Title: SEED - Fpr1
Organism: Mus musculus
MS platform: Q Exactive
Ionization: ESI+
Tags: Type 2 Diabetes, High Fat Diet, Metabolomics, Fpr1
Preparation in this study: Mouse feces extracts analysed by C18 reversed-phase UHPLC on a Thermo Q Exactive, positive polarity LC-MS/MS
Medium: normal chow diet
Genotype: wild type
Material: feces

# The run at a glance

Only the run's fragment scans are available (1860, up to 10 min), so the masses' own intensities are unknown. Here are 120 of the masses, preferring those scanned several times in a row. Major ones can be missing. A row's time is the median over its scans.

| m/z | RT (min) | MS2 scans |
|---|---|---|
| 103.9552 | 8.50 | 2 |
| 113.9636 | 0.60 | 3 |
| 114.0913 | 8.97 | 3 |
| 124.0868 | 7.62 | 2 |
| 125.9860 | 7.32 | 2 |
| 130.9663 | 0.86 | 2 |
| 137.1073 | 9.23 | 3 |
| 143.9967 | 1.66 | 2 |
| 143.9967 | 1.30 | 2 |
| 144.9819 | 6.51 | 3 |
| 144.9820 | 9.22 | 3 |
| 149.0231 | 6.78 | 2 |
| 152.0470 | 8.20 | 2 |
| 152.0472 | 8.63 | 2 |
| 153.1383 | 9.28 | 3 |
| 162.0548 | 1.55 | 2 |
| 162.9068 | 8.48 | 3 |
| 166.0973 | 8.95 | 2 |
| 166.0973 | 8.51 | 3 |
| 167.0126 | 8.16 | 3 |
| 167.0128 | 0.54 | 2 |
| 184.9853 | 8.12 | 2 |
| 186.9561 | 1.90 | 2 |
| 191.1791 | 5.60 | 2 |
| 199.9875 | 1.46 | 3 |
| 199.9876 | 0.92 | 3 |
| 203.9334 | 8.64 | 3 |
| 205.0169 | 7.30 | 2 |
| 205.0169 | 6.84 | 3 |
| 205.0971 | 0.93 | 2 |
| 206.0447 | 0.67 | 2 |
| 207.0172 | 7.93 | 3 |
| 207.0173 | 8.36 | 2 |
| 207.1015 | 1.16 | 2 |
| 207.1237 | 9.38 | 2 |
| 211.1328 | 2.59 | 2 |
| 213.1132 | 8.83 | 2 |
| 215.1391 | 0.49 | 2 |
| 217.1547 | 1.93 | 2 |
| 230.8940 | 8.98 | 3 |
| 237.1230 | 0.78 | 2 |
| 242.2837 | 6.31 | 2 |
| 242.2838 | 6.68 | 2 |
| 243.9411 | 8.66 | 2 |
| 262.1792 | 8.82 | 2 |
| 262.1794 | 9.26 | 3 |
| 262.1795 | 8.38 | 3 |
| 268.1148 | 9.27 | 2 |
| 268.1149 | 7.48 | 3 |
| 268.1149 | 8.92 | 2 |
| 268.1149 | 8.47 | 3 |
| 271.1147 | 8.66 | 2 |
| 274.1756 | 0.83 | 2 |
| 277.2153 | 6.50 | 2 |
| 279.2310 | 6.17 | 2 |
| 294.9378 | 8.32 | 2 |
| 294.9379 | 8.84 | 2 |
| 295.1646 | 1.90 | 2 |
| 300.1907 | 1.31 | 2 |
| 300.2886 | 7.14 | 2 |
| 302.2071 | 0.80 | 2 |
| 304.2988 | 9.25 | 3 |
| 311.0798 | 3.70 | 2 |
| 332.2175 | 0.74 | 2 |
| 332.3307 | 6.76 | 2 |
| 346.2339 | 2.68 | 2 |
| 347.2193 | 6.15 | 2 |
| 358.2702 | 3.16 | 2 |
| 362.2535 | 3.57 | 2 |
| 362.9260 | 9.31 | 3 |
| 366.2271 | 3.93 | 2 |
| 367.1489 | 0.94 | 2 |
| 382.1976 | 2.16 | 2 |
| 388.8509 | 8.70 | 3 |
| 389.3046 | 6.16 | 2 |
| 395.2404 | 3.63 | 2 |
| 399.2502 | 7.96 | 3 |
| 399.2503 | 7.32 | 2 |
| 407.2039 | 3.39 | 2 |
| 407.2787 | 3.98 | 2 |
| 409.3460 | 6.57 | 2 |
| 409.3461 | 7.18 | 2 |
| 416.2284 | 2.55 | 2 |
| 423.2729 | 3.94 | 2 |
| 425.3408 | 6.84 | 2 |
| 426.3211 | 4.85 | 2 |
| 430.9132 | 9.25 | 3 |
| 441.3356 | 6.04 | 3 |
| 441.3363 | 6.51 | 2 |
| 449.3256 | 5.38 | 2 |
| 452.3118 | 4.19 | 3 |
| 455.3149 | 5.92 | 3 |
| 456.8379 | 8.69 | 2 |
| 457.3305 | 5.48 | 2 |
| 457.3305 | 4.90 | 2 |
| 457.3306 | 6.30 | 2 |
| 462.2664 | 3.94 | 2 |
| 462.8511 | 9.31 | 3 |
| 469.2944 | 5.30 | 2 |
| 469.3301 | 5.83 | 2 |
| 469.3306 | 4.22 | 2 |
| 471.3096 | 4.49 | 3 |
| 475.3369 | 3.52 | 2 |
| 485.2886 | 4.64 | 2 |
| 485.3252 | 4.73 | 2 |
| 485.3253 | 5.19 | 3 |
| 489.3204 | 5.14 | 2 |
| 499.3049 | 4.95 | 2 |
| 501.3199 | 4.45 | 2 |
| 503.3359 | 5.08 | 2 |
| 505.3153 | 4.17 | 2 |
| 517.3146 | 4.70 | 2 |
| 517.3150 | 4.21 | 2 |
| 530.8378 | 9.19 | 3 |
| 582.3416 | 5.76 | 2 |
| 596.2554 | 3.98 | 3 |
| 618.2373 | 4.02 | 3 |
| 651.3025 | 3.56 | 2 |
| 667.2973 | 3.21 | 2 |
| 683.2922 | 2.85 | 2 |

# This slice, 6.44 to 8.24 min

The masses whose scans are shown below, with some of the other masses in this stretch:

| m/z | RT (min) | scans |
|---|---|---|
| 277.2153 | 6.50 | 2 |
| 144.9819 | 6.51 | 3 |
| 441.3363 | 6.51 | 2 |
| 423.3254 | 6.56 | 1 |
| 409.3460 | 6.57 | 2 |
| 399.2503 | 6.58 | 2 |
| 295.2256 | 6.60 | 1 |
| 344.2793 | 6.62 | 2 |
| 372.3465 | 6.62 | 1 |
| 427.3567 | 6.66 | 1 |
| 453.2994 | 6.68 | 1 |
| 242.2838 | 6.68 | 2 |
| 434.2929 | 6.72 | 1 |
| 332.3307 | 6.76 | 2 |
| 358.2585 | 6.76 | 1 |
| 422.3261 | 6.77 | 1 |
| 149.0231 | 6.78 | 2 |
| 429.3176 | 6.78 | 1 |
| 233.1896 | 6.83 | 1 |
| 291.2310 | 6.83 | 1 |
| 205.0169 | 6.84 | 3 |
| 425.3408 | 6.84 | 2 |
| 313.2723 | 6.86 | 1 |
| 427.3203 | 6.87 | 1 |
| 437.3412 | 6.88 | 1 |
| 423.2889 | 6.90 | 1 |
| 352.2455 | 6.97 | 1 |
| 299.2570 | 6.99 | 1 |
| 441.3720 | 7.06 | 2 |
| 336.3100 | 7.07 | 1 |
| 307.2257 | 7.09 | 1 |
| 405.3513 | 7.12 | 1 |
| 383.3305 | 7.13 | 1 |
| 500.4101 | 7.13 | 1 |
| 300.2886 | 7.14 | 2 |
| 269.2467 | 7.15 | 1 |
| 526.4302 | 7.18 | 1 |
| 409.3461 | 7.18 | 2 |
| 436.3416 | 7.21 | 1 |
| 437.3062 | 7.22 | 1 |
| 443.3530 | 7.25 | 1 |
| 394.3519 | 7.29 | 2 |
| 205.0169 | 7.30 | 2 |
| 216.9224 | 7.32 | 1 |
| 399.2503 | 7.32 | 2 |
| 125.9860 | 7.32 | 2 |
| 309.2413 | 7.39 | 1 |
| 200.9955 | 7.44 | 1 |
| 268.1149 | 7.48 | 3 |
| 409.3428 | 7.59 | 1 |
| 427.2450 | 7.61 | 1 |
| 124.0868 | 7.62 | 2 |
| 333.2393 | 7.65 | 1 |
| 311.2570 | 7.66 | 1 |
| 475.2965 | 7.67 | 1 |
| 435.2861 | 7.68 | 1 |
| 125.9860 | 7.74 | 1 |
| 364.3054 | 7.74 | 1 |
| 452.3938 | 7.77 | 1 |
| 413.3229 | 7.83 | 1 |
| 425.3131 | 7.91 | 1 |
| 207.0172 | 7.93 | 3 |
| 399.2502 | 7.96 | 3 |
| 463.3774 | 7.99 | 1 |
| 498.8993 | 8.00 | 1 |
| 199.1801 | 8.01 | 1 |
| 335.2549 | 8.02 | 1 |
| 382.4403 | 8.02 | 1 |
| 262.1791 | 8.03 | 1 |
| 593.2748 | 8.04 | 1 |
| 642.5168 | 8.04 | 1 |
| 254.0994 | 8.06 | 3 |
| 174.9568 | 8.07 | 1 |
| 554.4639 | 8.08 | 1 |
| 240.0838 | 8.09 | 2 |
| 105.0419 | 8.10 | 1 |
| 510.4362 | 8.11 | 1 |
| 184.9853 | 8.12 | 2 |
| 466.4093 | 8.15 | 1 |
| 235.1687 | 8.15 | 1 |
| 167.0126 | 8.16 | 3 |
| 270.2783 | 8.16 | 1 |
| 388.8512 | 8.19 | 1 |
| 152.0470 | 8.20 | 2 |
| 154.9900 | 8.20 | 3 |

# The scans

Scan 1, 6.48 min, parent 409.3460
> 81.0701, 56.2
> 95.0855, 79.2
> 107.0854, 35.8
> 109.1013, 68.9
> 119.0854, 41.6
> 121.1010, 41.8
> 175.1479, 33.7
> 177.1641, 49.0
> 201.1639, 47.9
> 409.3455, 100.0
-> The ion is C29H45O+.
Fragment ions:
- m/z 81.0701 C6H9+
- m/z 95.0855 C7H11+
- m/z 107.0854 C8H11+
- m/z 109.1013 C8H13+
- m/z 119.0854 C9H11+
- m/z 121.1010 C9H13+
- m/z 175.1479 C13H19+
- m/z 177.1641 C13H21+
- m/z 201.1639 C15H21+
- m/z 409.3455 precursor

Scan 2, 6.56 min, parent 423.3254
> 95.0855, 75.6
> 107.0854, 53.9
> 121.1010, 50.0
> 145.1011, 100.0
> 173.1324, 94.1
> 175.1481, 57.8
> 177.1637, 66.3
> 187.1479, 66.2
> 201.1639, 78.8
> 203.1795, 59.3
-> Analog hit: 3-Hydroxy-11-ursen-28,13-olide | CC1CCC23CCC4(C)C5(C)CCC6C(C)(C)C(O)CCC6(C)C5C=CC4(OC2=O)C3C1C | [M+H-H2O]+ | delta -14.0157 | -CH2. Ion formula C29H43O2+. The formula is firmer than the structure.
Fragment ions:
- m/z 95.0855 C7H11+
- m/z 107.0854 C8H11+
- m/z 121.1010 C9H13+
- m/z 145.1011 C11H13+
- m/z 173.1324 C13H17+
- m/z 175.1481 C13H19+
- m/z 177.1637 C13H21+
- m/z 187.1479 C14H19+
- m/z 201.1639 C15H21+
- m/z 203.1795 C15H23+

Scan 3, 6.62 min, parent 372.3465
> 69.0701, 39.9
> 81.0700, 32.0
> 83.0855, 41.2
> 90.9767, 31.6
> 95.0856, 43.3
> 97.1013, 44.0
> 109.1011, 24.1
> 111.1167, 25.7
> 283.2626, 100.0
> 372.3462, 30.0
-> Ion C22H46NO3+, likely [M+NH4]+ of C22H42O3; structure open.
Candidates for C22H42O3 [M+NH4]+, with the chance of each:
- 10% 6-heptadecyl-4-hydroxyoxan-2-one, CCCCCCCCCCCCCCCCCC1CC(O)CC(=O)O1
- 90% other
Fragment ions:
- m/z 69.0701 C5H9+
- m/z 81.0700 C6H9+
- m/z 83.0855 C6H11+
- m/z 95.0856 C7H11+
- m/z 97.1013 C7H13+
- m/z 109.1011 C8H13+
- m/z 111.1167 C8H15+
- m/z 283.2626 C18H35O2+ (C4H11NO lost)
- m/z 372.3462 precursor

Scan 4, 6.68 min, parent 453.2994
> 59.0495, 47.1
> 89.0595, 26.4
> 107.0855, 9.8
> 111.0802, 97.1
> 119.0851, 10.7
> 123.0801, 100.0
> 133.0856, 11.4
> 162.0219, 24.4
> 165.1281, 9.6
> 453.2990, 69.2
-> Tentative composition C27H42NaO4+. Another ion of the same compound would help confirm this.
Fragment ions:
- m/z 59.0495 C3H7O+
- m/z 107.0855 C8H11+
- m/z 111.0802 C7H11O+
- m/z 119.0851 C9H11+
- m/z 123.0801 C8H11O+
- m/z 165.1281 C11H17O+
- m/z 453.2990 precursor

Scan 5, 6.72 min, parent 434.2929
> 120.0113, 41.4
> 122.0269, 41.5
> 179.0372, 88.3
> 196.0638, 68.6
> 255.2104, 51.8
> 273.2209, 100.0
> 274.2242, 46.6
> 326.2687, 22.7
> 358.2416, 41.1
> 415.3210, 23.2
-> [M+H]+ of C22H43NO5S; a weak lead is CCCCCCCCCCCCCCCC(=O)NC(CSCC(O)CO)C(=O)O or something close to it. Class: Carboxylic acids and derivatives.
Fragment ions:
- m/z 120.0113 C3H6NO2S+
- m/z 122.0269 C3H8NO2S+
- m/z 179.0372 C6H11O4S+
- m/z 196.0638 C6H14NO4S+
- m/z 255.2104 C19H27+
- m/z 273.2209 C19H29O+
- m/z 326.2687 C19H36NO3+ (C3H8O2S lost)
- m/z 358.2416 C19H36NO3S+ (C3H8O2 lost)

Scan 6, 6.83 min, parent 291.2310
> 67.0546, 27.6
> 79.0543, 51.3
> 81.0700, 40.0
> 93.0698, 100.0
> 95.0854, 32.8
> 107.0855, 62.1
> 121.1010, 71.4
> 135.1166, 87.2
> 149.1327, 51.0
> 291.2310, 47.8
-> The ion is C19H31O2+.
Fragment ions:
- m/z 67.0546 C5H7+
- m/z 79.0543 C6H7+
- m/z 81.0700 C6H9+
- m/z 93.0698 C7H9+ (C12H22O2 lost)
- m/z 95.0854 C7H11+ (C12H20O2 lost)
- m/z 107.0855 C8H11+ (C11H20O2 lost)
- m/z 121.1010 C9H13+ (C10H18O2 lost)
- m/z 135.1166 C10H15+ (C9H16O2 lost)
- m/z 149.1327 C11H17+ (C8H14O2 lost)
- m/z 291.2310 precursor

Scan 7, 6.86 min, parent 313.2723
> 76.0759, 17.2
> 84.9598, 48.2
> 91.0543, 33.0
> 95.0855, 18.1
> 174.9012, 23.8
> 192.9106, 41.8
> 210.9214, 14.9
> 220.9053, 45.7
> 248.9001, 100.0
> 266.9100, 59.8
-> The ion is C19H37O3+. This scan alone may not settle the call. Some main peaks are unassigned, so the spectrum may be mixed.

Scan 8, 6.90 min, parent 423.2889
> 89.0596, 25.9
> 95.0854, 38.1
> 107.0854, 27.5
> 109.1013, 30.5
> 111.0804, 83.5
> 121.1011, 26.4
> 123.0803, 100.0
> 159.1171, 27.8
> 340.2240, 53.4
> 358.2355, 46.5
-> The ion is C28H39O3+.
Fragment ions:
- m/z 95.0854 C7H11+
- m/z 107.0854 C8H11+
- m/z 109.1013 C8H13+
- m/z 111.0804 C7H11O+
- m/z 121.1011 C9H13+
- m/z 123.0803 C8H11O+
- m/z 159.1171 C12H15+

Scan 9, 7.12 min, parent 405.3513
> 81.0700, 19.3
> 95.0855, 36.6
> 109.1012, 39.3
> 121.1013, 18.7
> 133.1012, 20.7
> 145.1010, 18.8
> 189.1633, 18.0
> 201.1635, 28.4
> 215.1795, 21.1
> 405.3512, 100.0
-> The ion is C30H45+.
Candidates for C30H48O2 [M+H-2H2O]+, with the chance of each:
- 11% Ganodermadiol, CC(=CCCC(C)C1CCC2(C)C3=CCC4C(C)(CCC(O)C4(C)C)C3=CCC12C)CO
- 89% other
Fragment ions:
- m/z 81.0700 C6H9+
- m/z 95.0855 C7H11+
- m/z 109.1012 C8H13+
- m/z 121.1013 C9H13+
- m/z 133.1012 C10H13+
- m/z 145.1010 C11H13+
- m/z 189.1633 C14H21+
- m/z 201.1635 C15H21+
- m/z 215.1795 C16H23+ (C14H22 lost)
- m/z 405.3512 precursor

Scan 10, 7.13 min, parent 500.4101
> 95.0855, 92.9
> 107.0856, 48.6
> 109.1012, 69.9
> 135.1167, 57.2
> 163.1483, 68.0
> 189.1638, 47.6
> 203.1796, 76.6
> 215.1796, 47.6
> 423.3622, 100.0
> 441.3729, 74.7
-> Tentative composition C32H54NO3+.
Fragment ions:
- m/z 95.0855 C7H11+
- m/z 107.0856 C8H11+
- m/z 109.1012 C8H13+
- m/z 135.1167 C10H15+
- m/z 163.1483 C12H19+
- m/z 189.1638 C14H21+
- m/z 203.1796 C15H23+
- m/z 215.1796 C16H23+
- m/z 423.3622 C30H47O+ (C2H7NO2 lost)
- m/z 441.3729 C30H49O2+ (C2H5NO lost)

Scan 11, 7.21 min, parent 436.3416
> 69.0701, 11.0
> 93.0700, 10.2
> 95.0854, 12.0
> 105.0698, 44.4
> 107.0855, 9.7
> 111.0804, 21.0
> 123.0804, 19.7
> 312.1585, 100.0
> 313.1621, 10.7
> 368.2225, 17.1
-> Tentative composition C26H46NO4+. Another ion of the same compound would help confirm this. Some main peaks are unassigned, so the spectrum may be mixed.

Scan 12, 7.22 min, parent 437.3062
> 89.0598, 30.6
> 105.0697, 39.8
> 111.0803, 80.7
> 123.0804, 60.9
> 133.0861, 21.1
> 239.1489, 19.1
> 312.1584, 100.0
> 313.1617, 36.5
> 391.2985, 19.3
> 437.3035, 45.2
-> The ion is C29H41O3+.
Fragment ions:
- m/z 105.0697 C8H9+
- m/z 111.0803 C7H11O+
- m/z 123.0804 C8H11O+
- m/z 391.2985 C28H39O+ (CH2O2 lost)
- m/z 437.3035 precursor

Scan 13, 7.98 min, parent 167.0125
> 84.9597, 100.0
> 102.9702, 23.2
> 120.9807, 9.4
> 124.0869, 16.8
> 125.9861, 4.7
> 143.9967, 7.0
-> Likely calcium adduct ion: CaC5H7N2O2+.

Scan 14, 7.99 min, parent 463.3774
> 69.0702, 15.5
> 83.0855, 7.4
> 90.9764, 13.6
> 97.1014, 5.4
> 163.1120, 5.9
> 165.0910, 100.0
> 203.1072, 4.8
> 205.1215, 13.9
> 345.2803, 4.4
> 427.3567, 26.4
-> [M+H]+ of C29H50O4; a weak lead is Cc1c(C)c2c(c(C)c1O)CCC(C)(CCCC(C)CCCC(C)(O)CCCC(C)(C)O)O2 or something close to it.
Candidates for C29H50O4 [M+H]+, with the chance of each:
- 15% Cc1c(C)c2c(c(C)c1O)CCC(C)(CCCC(C)CCCC(C)(O)CCCC(C)(C)O)O2
- 5% Cc1c(C)c2c(c(C)c1O)CCC(C)(CCCC(C)CC(O)CC(C)CCCC(C)(C)O)O2
- 80% other
Fragment ions:
- m/z 69.0702 C5H9+
- m/z 83.0855 C6H11+
- m/z 97.1014 C7H13+
- m/z 163.1120 C11H15O+
- m/z 165.0910 C10H13O2+
- m/z 203.1072 C13H15O2+
- m/z 205.1215 C13H17O2+
- m/z 345.2803 C23H37O2+ (C6H14O2 lost)
- m/z 427.3567 C29H47O2+ (2 H2O lost)

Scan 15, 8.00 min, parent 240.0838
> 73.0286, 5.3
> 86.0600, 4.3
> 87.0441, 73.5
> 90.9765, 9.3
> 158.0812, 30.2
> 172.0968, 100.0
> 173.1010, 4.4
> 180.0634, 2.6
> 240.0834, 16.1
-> Ion C9H15NNaO5+, likely [M+Na]+ of C9H15NO5; structure open. Another ion of the same compound would help confirm this.
Fragment ions:
- m/z 73.0286 C3H5O2+ (C6H10NNaO3 lost)
- m/z 86.0600 C4H8NO+ (C5H7NaO4 lost)
- m/z 87.0441 C4H7O2+ (C5H8NNaO3 lost)
- m/z 158.0812 C7H12NO3+ (C2H3NaO2 lost)
- m/z 172.0968 C8H14NO3+ (CHNaO2 lost)
- m/z 240.0834 precursor

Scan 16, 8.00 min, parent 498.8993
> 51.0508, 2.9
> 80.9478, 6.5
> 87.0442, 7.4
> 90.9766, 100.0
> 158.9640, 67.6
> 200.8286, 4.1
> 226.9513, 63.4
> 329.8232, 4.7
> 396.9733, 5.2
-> Likely salt cluster ion.

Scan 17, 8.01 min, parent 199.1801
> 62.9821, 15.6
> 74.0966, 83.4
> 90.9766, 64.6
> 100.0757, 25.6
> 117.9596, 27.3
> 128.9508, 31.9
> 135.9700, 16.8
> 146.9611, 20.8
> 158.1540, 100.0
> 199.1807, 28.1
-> Tentative composition C11H23N2O+.
Fragment ions:
- m/z 74.0966 C4H12N+ (C7H11NO lost)
- m/z 100.0757 C5H10NO+ (C6H13N lost)
- m/z 158.1540 C9H20NO+ (C2H3N lost)
- m/z 199.1807 precursor

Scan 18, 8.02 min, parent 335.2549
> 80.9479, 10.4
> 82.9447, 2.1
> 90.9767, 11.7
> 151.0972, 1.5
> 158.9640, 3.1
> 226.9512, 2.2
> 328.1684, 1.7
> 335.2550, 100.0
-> The ion is C19H36NaO3+. Another ion of the same compound would help confirm this.

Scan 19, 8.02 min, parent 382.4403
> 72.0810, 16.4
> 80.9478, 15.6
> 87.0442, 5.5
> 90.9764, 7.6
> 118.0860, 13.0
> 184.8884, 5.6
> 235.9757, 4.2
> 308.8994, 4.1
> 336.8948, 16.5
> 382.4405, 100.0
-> Fragments with one fitting formula: 118.0860 C5H12NO2+, 87.0442 C4H7O2+, 72.0810 C4H10N+. Formula: undetermined. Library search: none.

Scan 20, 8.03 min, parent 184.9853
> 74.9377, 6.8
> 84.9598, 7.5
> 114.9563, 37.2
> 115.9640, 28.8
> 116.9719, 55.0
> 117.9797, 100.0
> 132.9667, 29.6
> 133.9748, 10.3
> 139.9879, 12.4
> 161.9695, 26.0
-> Likely inorganic or metal-containing ion.

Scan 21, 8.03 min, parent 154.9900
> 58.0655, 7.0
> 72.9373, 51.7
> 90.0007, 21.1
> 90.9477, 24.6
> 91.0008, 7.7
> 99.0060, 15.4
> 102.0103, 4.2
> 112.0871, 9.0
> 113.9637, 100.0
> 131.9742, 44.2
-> Likely inorganic or metal-containing ion.

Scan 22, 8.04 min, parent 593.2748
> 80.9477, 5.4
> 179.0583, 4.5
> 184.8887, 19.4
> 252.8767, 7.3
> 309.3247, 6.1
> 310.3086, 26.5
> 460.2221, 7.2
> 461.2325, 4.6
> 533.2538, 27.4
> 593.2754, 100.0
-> Precursor loses C2H4O2 to 533.2538, C5H8O4 to 461.2325. Formula: undetermined. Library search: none.

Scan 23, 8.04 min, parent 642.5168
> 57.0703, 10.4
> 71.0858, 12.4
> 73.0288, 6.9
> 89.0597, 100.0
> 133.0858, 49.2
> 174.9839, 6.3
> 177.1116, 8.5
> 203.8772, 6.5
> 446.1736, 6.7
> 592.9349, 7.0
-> [M+NH4]+ of C33H68O10; a weak lead is CCCCCCCCCCCCCCCOCCOCCOCCOCCOCCOCCOCCOCCOCCO or something close to it. Class: Organooxygen compounds.
Fragment ions:
- m/z 57.0703 C4H9+
- m/z 71.0858 C5H11+
- m/z 73.0288 C3H5O2+
- m/z 89.0597 C4H9O2+
- m/z 133.0858 C6H13O3+
- m/z 177.1116 C8H17O4+

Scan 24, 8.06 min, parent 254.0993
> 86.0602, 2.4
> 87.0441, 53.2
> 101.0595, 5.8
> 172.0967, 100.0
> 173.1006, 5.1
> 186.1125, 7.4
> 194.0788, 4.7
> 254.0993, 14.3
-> Tentatively 2-[acetyl(2-acetyloxyethyl)amino]ethyl acetate, CC(=O)OCCN(CCOC(C)=O)C(C)=O (C10H17NO5, [M+Na]+).
Candidates for C10H17NO5 [M+Na]+, with the chance of each:
- 65% 2-[acetyl(2-acetyloxyethyl)amino]ethyl acetate, CC(=O)OCCN(CCOC(C)=O)C(C)=O
- 35% other
Fragment ions:
- m/z 87.0441 C4H7O2+ (C6H10NNaO3 lost)
- m/z 101.0595 C5H9O2+ (C5H8NNaO3 lost)
- m/z 172.0967 C8H14NO3+ (C2H3NaO2 lost)
- m/z 186.1125 C9H16NO3+ (CHNaO2 lost)
- m/z 194.0788 C8H13NNaO3+ (C2H4O2 lost)
- m/z 254.0993 precursor

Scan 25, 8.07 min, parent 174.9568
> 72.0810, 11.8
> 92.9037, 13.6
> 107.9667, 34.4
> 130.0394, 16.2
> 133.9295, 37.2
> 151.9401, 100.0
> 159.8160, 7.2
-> Likely inorganic or metal-containing ion.

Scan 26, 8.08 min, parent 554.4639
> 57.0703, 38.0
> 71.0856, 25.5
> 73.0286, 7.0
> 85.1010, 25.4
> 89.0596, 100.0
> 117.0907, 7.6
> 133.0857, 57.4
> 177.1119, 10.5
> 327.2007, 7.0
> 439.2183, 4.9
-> [M+NH4]+ of C29H60O8; a weak lead is CCCCCCCCCCCCCCCOCCOCCOCCOCCOCCOCCOCCO or something close to it.
Fragment ions:
- m/z 57.0703 C4H9+
- m/z 71.0856 C5H11+
- m/z 73.0286 C3H5O2+
- m/z 85.1010 C6H13+
- m/z 117.0907 C6H13O2+
- m/z 327.2007 C14H31O8+

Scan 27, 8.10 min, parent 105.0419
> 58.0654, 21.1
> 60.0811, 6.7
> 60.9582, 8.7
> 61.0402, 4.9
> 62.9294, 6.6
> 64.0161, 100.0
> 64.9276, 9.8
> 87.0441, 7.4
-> Formula: undetermined. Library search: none.

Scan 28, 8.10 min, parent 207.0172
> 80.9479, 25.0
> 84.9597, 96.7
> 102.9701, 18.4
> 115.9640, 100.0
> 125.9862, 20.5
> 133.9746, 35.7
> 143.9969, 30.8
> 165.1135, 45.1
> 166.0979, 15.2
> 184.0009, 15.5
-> Likely inorganic or metal-containing ion. This scan alone may not settle the call.

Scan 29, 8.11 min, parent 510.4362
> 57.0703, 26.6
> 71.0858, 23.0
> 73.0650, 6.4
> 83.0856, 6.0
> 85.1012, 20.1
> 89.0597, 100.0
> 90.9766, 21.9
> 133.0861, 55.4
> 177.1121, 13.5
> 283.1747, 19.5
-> [M+NH4]+ of C27H56O7; a weak lead is CCCCCCCCCCCCCCCOCCOCCOCCOCCOCCOCCO or something close to it. Class: Organooxygen compounds.
Fragment ions:
- m/z 57.0703 C4H9+
- m/z 71.0858 C5H11+
- m/z 73.0650 C4H9O+
- m/z 83.0856 C6H11+
- m/z 85.1012 C6H13+
- m/z 283.1747 C12H27O7+

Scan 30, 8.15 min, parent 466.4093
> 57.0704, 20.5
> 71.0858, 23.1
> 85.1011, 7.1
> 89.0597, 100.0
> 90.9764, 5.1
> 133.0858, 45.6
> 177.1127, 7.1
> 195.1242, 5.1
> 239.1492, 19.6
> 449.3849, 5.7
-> [M+NH4]+ of C25H52O6; a weak lead is CCCCCCCCCCCCCCCOCCOCCOCCOCCOCCO or something close to it.
Fragment ions:
- m/z 57.0704 C4H9+
- m/z 71.0858 C5H11+
- m/z 85.1011 C6H13+
- m/z 239.1492 C10H23O6+
- m/z 449.3849 C25H53O6+ (NH3 lost)

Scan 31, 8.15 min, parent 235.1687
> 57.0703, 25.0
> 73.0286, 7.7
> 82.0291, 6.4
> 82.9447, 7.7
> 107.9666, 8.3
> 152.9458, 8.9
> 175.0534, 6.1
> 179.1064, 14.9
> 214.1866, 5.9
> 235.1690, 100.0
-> Tentatively 3,5-Ditert-butyl-4-hydroxybenzaldehyde, CC(C)(C)c1cc(C=O)cc(C(C)(C)C)c1O (C15H22O2, [M+H]+).
Candidates for C15H22O2 [M+H]+, with the chance of each:
- 56% 3,5-Ditert-butyl-4-hydroxybenzaldehyde, CC(C)(C)c1cc(C=O)cc(C(C)(C)C)c1O
- 18% 3,5-Di-tert-butylsalicylaldehyde, CC(C)(C)c1cc(C=O)c(O)c(C(C)(C)C)c1
- 6% 4,5-ditert-butyl-2-hydroxybenzaldehyde, CC(C)(C)c1cc(O)c(C=O)cc1C(C)(C)C
- 20% other
Fragment ions:
- m/z 57.0703 C4H9+ (C11H14O2 lost)
- m/z 73.0286 C3H5O2+ (C12H18 lost)
- m/z 179.1064 C11H15O2+ (C4H8 lost)
- m/z 235.1690 precursor

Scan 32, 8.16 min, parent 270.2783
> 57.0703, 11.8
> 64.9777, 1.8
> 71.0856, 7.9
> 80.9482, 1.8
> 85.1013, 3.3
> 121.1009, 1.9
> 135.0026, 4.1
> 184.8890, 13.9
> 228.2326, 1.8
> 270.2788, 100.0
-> Ion C17H36NO+, likely [M+H]+ of C17H35NO; structure open.
Fragment ions:
- m/z 57.0703 C4H9+
- m/z 71.0856 C5H11+ (C12H25NO lost)
- m/z 85.1013 C6H13+ (C11H23NO lost)
- m/z 121.1009 C9H13+
- m/z 228.2326 C14H30NO+ (C3H6 lost)
- m/z 270.2788 precursor

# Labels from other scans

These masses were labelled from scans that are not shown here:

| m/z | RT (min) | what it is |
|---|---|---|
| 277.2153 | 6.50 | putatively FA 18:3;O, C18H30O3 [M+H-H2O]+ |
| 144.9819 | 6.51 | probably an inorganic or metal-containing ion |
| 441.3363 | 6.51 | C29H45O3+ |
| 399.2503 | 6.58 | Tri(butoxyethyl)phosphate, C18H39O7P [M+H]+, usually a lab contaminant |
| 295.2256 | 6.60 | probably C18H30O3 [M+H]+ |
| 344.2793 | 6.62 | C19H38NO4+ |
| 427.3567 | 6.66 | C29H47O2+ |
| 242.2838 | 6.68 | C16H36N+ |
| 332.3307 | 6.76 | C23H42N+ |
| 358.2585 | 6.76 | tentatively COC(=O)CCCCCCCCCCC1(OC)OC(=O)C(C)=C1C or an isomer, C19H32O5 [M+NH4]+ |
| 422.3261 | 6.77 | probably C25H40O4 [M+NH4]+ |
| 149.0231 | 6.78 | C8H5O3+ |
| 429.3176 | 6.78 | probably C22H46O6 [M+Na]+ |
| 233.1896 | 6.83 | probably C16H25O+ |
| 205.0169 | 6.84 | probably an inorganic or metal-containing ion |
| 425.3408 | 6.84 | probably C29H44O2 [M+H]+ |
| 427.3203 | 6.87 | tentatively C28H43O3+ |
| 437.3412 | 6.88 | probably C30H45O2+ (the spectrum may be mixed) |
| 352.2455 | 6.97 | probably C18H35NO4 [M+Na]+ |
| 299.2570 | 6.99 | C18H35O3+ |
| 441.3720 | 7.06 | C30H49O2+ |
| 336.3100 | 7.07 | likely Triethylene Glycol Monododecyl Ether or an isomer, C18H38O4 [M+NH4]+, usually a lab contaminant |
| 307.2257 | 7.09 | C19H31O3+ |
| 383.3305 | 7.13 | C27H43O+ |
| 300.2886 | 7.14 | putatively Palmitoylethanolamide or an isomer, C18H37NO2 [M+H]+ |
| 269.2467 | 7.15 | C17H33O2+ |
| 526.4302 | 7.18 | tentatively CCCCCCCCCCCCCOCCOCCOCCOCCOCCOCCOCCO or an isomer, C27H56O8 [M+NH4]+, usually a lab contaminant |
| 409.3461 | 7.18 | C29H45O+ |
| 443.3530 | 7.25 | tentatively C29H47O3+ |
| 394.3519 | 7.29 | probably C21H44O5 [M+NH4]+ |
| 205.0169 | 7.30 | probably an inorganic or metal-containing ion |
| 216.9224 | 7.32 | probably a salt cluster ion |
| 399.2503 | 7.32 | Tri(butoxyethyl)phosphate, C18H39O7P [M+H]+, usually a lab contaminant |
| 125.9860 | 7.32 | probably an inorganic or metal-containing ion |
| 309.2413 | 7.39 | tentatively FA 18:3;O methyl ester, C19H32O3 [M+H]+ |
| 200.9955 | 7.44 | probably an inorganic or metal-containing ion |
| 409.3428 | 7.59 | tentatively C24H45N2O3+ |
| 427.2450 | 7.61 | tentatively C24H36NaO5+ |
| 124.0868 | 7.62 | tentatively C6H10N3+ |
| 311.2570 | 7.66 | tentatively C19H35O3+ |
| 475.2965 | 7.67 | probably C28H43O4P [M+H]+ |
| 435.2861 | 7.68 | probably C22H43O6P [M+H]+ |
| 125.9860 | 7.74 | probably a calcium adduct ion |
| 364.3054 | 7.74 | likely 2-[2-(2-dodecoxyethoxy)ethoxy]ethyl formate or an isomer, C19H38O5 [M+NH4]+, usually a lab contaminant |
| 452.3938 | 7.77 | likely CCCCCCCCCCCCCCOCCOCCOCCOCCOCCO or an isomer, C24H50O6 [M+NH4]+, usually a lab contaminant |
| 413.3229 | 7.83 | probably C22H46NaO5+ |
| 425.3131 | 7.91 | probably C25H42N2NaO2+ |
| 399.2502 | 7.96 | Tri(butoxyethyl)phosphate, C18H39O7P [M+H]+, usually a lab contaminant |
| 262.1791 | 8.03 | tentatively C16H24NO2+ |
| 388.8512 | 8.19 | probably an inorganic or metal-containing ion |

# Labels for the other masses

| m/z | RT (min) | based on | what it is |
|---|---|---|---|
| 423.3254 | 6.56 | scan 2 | C29H43O2+ |
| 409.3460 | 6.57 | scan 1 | C29H45O+ |
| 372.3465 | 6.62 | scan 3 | probably C22H42O3 [M+NH4]+ |
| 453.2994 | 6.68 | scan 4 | tentatively C27H42NaO4+ |
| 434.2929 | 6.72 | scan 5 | tentatively CCCCCCCCCCCCCCCC(=O)NC(CSCC(O)CO)C(=O)O or an isomer, C22H43NO5S [M+H]+ |
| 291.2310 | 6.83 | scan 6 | C19H31O2+ |
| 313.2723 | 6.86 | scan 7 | probably C19H37O3+ (the spectrum may be mixed) |
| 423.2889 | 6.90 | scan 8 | C28H39O3+ |
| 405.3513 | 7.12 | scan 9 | C30H45+ |
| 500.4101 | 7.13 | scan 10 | tentatively C32H54NO3+ |
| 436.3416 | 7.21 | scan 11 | tentatively C26H46NO4+ (the spectrum may be mixed) |
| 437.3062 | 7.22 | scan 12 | C29H41O3+ |
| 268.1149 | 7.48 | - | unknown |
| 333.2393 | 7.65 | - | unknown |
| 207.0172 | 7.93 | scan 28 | probably an inorganic or metal-containing ion |
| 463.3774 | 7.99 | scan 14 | tentatively Cc1c(C)c2c(c(C)c1O)CCC(C)(CCCC(C)CCCC(C)(O)CCCC(C)(C)O)O2 or an isomer, C29H50O4 [M+H]+ |
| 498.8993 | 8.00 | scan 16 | probably a salt cluster ion |
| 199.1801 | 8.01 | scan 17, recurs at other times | tentatively C11H23N2O+ (perhaps background, or a peak's tail) |
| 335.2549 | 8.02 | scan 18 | probably C19H36NaO3+ |
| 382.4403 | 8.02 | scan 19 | unknown |
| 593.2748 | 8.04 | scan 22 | unknown |
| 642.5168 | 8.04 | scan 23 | tentatively CCCCCCCCCCCCCCCOCCOCCOCCOCCOCCOCCOCCOCCOCCO or an isomer, C33H68O10 [M+NH4]+, usually a lab contaminant |
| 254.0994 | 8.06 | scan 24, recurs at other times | tentatively 2-[acetyl(2-acetyloxyethyl)amino]ethyl acetate, C10H17NO5 [M+Na]+, usually a lab contaminant (perhaps background, or a peak's tail) |
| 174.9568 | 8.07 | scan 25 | probably an inorganic or metal-containing ion |
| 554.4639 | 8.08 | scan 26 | tentatively CCCCCCCCCCCCCCCOCCOCCOCCOCCOCCOCCOCCO or an isomer, C29H60O8 [M+NH4]+, usually a lab contaminant |
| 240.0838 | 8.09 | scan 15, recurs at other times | probably C9H15NO5 [M+Na]+ (perhaps background, or a peak's tail) |
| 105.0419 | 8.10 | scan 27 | unknown |
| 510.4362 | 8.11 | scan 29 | tentatively CCCCCCCCCCCCCCCOCCOCCOCCOCCOCCOCCO or an isomer, C27H56O7 [M+NH4]+, usually a lab contaminant |
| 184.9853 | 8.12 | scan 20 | probably an inorganic or metal-containing ion |
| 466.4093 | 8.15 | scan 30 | tentatively CCCCCCCCCCCCCCCOCCOCCOCCOCCOCCO or an isomer, C25H52O6 [M+NH4]+, usually a lab contaminant |
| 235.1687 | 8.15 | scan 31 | tentatively 3,5-Ditert-butyl-4-hydroxybenzaldehyde, C15H22O2 [M+H]+, usually a lab contaminant |
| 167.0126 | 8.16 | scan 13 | probably a calcium adduct ion |
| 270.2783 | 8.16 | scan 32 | probably C17H35NO [M+H]+ |
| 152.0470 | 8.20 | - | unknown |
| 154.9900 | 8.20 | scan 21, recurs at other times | probably an inorganic or metal-containing ion (perhaps background, or a peak's tail) |